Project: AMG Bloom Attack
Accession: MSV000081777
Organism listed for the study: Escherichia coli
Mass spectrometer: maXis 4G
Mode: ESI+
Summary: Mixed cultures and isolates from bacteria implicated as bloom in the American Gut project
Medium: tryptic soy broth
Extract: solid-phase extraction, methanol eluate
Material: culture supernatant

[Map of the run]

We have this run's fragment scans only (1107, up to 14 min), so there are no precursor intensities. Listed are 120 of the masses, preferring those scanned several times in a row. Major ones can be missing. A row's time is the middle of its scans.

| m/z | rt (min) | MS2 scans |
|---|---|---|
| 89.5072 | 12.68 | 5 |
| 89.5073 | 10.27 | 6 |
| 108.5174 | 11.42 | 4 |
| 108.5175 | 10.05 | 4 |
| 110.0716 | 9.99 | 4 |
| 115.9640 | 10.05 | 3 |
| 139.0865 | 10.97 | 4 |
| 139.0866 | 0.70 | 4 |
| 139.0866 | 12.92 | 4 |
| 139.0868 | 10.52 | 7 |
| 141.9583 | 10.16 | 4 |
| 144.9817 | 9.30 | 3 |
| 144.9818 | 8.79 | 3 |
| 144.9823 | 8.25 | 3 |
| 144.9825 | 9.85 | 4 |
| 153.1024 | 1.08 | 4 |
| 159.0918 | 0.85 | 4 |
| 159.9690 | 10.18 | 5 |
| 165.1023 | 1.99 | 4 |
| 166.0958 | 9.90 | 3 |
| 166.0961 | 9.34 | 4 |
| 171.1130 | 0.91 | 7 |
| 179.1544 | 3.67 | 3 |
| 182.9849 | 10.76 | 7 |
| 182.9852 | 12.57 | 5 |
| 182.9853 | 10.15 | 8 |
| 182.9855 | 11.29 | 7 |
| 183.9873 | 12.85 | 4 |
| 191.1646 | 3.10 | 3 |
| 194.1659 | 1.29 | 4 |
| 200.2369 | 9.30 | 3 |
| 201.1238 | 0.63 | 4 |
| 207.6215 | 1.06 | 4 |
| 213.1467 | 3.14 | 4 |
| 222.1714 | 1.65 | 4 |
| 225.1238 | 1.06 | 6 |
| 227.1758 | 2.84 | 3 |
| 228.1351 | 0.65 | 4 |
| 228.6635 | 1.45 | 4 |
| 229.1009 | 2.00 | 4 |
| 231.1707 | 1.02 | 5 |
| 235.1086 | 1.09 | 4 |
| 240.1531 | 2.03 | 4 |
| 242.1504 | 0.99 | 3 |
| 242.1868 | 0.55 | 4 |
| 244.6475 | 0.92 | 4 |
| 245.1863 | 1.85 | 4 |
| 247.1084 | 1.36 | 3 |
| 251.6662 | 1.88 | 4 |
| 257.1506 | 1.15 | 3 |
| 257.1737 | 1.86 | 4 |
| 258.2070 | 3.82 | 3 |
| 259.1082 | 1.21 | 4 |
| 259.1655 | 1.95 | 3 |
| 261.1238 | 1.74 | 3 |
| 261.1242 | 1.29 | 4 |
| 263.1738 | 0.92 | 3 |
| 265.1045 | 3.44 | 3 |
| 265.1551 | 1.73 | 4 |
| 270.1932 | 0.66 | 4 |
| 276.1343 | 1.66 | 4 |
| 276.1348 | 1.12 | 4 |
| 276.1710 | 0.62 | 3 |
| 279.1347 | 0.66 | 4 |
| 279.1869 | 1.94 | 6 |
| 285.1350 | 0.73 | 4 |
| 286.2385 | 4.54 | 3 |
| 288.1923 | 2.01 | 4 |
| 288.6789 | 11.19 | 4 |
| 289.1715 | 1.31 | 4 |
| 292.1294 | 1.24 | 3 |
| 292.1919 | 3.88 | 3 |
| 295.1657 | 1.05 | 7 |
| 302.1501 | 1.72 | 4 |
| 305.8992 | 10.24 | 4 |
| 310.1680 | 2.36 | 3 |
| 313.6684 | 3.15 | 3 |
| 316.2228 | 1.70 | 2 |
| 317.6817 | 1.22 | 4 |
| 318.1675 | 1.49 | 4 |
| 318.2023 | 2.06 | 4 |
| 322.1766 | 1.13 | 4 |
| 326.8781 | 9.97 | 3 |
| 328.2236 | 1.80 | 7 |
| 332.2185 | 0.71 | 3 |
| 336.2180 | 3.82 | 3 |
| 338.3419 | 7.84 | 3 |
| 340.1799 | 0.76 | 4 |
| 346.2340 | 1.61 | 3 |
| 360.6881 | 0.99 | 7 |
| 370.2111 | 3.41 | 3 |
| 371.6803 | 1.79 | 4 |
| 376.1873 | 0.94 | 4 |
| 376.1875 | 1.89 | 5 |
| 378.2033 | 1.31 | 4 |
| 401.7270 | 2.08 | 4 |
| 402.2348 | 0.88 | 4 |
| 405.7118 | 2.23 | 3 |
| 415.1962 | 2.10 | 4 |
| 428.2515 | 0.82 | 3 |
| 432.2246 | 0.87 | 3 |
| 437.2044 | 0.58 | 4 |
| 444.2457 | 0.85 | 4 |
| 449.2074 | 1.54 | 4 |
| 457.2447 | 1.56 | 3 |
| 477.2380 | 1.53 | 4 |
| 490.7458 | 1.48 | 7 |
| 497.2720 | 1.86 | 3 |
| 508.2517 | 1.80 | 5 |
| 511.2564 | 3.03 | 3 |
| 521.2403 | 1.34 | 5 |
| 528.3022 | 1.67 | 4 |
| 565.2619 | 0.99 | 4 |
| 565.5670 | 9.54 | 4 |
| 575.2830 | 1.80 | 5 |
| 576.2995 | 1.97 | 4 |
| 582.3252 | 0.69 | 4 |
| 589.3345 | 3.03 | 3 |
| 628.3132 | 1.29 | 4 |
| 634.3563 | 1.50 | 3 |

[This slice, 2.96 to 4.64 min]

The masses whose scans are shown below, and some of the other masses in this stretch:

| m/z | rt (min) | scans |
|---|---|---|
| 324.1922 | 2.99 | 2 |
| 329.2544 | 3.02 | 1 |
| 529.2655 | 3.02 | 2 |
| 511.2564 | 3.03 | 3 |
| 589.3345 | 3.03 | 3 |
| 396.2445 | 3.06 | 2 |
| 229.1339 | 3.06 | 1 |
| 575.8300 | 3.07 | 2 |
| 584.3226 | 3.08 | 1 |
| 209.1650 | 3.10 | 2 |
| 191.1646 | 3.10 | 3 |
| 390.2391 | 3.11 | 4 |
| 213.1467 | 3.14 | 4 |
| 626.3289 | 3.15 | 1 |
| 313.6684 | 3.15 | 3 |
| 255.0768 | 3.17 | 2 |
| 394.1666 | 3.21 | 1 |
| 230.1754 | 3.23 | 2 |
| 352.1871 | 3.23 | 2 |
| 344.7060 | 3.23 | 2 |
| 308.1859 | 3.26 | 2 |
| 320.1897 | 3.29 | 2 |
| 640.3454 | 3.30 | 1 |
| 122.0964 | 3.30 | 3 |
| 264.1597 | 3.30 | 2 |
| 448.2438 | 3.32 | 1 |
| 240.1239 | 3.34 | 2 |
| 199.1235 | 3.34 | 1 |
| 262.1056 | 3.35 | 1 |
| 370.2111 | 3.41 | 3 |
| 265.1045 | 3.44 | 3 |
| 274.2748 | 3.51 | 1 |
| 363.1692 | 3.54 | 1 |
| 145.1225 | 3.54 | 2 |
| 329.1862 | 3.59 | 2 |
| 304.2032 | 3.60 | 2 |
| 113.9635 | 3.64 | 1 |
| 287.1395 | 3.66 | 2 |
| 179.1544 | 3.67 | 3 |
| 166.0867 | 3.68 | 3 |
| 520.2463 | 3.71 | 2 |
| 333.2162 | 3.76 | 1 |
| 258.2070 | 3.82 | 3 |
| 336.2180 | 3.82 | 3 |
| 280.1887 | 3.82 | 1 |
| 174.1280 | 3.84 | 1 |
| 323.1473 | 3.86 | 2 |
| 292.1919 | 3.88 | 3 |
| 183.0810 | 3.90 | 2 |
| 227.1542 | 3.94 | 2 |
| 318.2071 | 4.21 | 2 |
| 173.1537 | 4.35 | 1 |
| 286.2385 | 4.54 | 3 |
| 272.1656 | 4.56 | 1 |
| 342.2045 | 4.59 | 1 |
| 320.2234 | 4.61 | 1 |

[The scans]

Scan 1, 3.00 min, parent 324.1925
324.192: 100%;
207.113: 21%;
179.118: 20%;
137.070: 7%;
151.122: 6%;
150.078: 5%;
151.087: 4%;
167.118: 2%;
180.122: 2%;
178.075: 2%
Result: Ion C16H26N3O4+, likely [M+H]+ of C16H25N3O4; structure open. (p = 0.99). Class: Carboxylic acids and derivatives.
Peak formulas, by exact mass: 324.192 C16H26N3O4+ precursor; 207.113 C11H15N2O2+; 179.118 C10H15N2O+; 167.118 C9H15N2O+; 151.122 C9H15N2+; 151.087 C8H11N2O+; 137.070 C7H9N2O+

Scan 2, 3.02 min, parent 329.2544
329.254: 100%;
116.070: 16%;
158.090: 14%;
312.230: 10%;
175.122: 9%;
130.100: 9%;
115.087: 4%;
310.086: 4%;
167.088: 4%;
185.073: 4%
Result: Ion formula probably C16H33N4O3+.

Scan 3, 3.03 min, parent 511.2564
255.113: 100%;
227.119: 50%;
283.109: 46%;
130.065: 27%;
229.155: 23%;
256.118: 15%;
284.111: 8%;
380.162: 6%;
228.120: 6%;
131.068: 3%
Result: Ion C27H35N4O6+, likely [M+H]+ of C27H34N4O6; structure open. (p = 0.96).
Peak formulas, by exact mass: 283.109 C16H15N2O3+; 255.113 C15H15N2O2+; 229.155 C11H21N2O3+; 227.119 C14H15N2O+; 130.065 C9H8N+

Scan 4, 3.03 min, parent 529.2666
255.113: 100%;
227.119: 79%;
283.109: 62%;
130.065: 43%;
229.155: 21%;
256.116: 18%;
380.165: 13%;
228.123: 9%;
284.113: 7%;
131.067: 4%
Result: Ion formula C27H37N4O7+; adduct and structure open. Another ion of the same compound would help confirm this. (p = 0.92).
Peak formulas, by exact mass: 380.165 C26H22NO2+; 283.109 C16H15N2O3+; 255.113 C15H15N2O2+; 229.155 C11H21N2O3+; 227.119 C14H15N2O+; 130.065 C9H8N+

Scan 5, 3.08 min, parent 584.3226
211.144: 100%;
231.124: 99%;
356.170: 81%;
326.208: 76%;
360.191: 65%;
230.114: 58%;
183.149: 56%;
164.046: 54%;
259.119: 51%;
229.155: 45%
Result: No confident formula. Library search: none.

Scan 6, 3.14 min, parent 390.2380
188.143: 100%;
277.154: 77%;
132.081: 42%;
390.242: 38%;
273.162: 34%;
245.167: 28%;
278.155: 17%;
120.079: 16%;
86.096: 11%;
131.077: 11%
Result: Ion formula probably C21H32N3O4+. (p = 0.78).
Peak formulas, by exact mass: 390.242 C21H32N3O4+ precursor; 277.154 C15H21N2O3+; 273.162 C16H21N2O2+; 188.143 C13H18N+; 132.081 C9H10N+; 86.096 C5H12N+

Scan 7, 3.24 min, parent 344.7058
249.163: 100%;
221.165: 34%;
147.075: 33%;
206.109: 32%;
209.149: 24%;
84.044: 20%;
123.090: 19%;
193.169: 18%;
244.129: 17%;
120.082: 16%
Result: Small ions: 84.044 C4H6NO+. Possible markers: 84.044 (glutamate or glutamine fragment). No confident formula. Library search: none.

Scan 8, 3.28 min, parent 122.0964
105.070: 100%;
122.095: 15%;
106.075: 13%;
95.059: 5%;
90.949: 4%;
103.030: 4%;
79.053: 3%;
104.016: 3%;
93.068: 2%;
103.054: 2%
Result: Ion formula C8H12N+; adduct and structure open. (p = 0.98). Class: Benzene and substituted derivatives. This scan alone may not settle the call.
Peak formulas, by exact mass: 122.095 C8H12N+ precursor; 105.070 C8H9+

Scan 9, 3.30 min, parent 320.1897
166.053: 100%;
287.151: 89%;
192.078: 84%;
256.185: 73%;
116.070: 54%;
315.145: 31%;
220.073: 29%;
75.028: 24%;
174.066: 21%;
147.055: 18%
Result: Ion formula C15H30NO4S+; adduct and structure open. This scan alone may not settle the call.

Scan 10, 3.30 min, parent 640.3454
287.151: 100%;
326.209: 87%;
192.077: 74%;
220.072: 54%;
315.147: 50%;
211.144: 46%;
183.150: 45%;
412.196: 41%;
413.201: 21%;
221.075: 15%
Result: Ion C32H46N7O7+, likely [M+H]+ of C32H45N7O7; structure open. (p = 0.80). Class: Carboxylic acids and derivatives.
Peak formulas, by exact mass: 413.201 C18H29N4O7+; 220.072 C10H10N3O3+; 211.144 C11H19N2O2+; 192.077 C9H10N3O2+; 183.150 C10H19N2O+

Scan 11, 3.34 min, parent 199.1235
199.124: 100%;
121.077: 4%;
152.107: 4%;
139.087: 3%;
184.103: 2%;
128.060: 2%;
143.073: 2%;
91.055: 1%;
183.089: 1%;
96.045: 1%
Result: Ion formula C13H15N2+; adduct and structure open. This scan alone may not settle the call.

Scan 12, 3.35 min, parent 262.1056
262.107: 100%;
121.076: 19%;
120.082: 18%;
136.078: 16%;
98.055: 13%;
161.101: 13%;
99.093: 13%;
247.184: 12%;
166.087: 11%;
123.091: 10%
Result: Ion formula C12H17NNaO4+; adduct and structure open. Another ion of the same compound would help confirm this.

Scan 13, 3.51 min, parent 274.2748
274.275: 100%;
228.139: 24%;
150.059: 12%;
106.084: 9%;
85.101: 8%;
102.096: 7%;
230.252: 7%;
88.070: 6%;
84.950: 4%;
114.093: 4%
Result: Ion formula probably C16H36NO2+. This scan alone may not settle the call.

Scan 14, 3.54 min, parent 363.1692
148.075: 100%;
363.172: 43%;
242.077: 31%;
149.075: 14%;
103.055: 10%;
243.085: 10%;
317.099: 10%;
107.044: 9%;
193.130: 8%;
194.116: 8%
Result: Ion C22H23N2O3+, likely [M+H]+ of C22H22N2O3; structure open. This scan alone may not settle the call. (p = 0.77).
Peak formulas, by exact mass: 194.116 C11H16NO2+; 148.075 C9H10NO+; 107.044 C2H7N2O3+; 103.055 C8H7+

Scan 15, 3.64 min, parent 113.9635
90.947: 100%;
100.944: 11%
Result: Probably not a sample metabolite as such: iron adduct ion, FeC2H4NO+. This scan alone may not settle the call. (p = 0.94)

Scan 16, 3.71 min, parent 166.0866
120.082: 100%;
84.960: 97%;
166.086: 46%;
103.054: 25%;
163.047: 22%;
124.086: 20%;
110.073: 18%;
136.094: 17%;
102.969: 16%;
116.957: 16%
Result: Ion C9H12NO2+, likely [M+H]+ of C9H11NO2; structure open. Some main peaks are unassigned, so the spectrum may be mixed.

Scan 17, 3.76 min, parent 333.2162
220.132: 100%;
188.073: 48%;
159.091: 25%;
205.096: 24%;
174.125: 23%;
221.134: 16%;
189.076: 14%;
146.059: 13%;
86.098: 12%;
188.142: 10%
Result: Ion C19H29N2O3+, likely [M+H]+ of C19H28N2O3; structure open. This scan alone may not settle the call. (p = 0.76).
Peak formulas, by exact mass: 220.132 C13H18NO2+; 205.096 C11H13N2O2+; 188.142 C13H18N+; 159.091 C10H11N2+; 146.059 C9H8NO+; 86.098 C5H12N+

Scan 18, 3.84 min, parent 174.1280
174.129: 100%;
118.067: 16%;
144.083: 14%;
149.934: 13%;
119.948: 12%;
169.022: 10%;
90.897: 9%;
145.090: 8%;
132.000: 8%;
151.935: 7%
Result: Ion formula C12H16N+; adduct and structure open. This scan alone may not settle the call.

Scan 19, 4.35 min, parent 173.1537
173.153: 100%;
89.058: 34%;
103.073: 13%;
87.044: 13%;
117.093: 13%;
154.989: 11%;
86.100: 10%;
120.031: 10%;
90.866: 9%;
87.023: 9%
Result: Ion C10H21O2+, likely [M+H]+ of C10H20O2; structure open.

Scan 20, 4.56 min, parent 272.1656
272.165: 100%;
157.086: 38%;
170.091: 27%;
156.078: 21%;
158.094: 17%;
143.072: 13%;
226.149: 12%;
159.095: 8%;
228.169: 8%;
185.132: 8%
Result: Ion formula probably C17H22NO2+. This scan alone may not settle the call. Some main peaks are unassigned, so the spectrum may be mixed.

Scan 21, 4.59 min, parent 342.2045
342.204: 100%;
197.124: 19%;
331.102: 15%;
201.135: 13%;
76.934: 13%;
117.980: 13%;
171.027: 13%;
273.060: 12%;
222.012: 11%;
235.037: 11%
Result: Ion formula C19H29NNaO3+; adduct and structure open. Another ion of the same compound would help confirm this.

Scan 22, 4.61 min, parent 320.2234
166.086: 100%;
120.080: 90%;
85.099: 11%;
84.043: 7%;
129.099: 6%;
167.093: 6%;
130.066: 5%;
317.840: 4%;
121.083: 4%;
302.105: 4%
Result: Likely Phe-C10:0, CCCCCCCCCC(=O)NC(Cc1ccccc1)C(=O)O (C19H29NO3, [M+H]+). (p = 0.75). Class: Carboxylic acids and derivatives.
Ranked candidates for C19H29NO3 [M+H]+: Phe-C10:0, CCCCCCCCCC(=O)NC(Cc1ccccc1)C(=O)O: 0.75; none of these: 0.25
Peak formulas, by exact mass: 166.086 C9H12NO2+ from *NC(Cc1ccccc1)C(=O)O; 130.066 C9H8N+; 120.080 C8H10N+ phenylalanine immonium; 84.043 C4H6NO+

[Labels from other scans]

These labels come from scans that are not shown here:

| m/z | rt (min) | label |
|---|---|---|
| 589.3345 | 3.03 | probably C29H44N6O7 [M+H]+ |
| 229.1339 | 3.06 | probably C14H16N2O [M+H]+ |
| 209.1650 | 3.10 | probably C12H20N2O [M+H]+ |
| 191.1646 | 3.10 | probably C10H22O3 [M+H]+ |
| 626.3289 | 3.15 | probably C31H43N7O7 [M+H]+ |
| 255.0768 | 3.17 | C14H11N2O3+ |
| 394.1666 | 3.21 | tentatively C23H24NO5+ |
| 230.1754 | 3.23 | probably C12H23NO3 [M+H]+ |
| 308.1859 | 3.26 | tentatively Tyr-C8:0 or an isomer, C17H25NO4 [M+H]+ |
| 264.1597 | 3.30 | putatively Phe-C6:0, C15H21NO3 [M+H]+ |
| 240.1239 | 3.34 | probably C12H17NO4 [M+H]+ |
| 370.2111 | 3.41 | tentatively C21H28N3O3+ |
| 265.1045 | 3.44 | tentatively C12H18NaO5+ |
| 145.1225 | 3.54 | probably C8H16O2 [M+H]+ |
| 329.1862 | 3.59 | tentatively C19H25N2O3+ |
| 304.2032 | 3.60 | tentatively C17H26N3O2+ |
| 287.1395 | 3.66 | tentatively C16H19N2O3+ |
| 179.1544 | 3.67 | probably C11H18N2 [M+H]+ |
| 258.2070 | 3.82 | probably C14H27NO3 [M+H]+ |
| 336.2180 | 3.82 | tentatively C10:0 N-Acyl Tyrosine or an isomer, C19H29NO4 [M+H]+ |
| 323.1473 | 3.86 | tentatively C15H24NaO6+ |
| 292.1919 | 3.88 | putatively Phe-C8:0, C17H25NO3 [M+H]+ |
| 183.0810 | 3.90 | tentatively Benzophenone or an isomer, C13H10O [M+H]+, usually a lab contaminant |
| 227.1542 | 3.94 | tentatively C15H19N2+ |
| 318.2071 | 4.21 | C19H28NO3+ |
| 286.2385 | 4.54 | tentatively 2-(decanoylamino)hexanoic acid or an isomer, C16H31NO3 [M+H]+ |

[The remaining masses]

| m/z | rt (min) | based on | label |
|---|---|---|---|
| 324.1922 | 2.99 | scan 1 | probably C16H25N3O4 [M+H]+ |
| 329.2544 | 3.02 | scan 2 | tentatively C16H33N4O3+ |
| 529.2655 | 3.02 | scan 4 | probably C27H37N4O7+ |
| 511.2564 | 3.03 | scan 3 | probably C27H34N4O6 [M+H]+ |
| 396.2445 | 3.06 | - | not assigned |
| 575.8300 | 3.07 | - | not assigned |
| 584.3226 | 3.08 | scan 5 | not assigned |
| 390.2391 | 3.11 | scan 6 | tentatively C21H32N3O4+ |
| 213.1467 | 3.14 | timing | probably [M+Na]+ of the molecule that gives 191.1646 (C10H22O3) |
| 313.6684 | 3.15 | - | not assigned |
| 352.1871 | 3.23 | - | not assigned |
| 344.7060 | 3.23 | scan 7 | not assigned |
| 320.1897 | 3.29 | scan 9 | probably C15H30NO4S+ |
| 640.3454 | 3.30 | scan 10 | probably C32H45N7O7 [M+H]+ |
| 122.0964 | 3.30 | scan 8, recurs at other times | probably C8H12N+ (perhaps background, or a peak's tail) |
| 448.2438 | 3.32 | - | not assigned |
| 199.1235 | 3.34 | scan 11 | probably C13H15N2+ |
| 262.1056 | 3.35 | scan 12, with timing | probably [M+Na]+ of the molecule that gives 240.1239 (C12H17NO4) |
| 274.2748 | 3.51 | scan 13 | tentatively C16H36NO2+ |
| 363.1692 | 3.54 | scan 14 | probably C22H22N2O3 [M+H]+ |
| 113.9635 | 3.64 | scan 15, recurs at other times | probably an iron adduct ion (perhaps background, or a peak's tail) |
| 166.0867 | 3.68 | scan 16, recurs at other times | probably C9H11NO2 [M+H]+ (the spectrum may be mixed) (perhaps background, or a peak's tail) |
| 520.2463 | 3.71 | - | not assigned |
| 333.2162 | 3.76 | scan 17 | probably C19H28N2O3 [M+H]+ |
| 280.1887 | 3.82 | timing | probably [M+Na]+ of the molecule that gives 258.2070 (C14H27NO3) |
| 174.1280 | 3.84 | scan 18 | probably C12H16N+ |
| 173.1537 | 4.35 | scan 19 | probably C10H20O2 [M+H]+ |
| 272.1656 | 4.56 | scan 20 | tentatively C17H22NO2+ (the spectrum may be mixed) |
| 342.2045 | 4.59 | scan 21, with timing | probably [M+Na]+ of the molecule that gives 320.2234 (likely Phe-C10:0) |
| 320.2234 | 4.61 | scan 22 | likely Phe-C10:0, C19H29NO3 [M+H]+ |

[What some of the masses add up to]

- At 3.10 min, 2 masses probably come from one molecule, C10H22O3: 191.1646 [M+H]+ and 213.1467 [M+Na]+.
- At 3.34 min, 2 masses probably come from one molecule, C12H17NO4: 240.1239 [M+H]+ and 262.1056 [M+Na]+.
- At 3.82 min, 2 masses probably come from one molecule, C14H27NO3: 258.2070 [M+H]+ and 280.1887 [M+Na]+.
- At 4.61 min, 2 masses probably come from one molecule, likely Phe-C10:0 (C19H29NO3): 320.2234 [M+H]+ and 342.2045 [M+Na]+.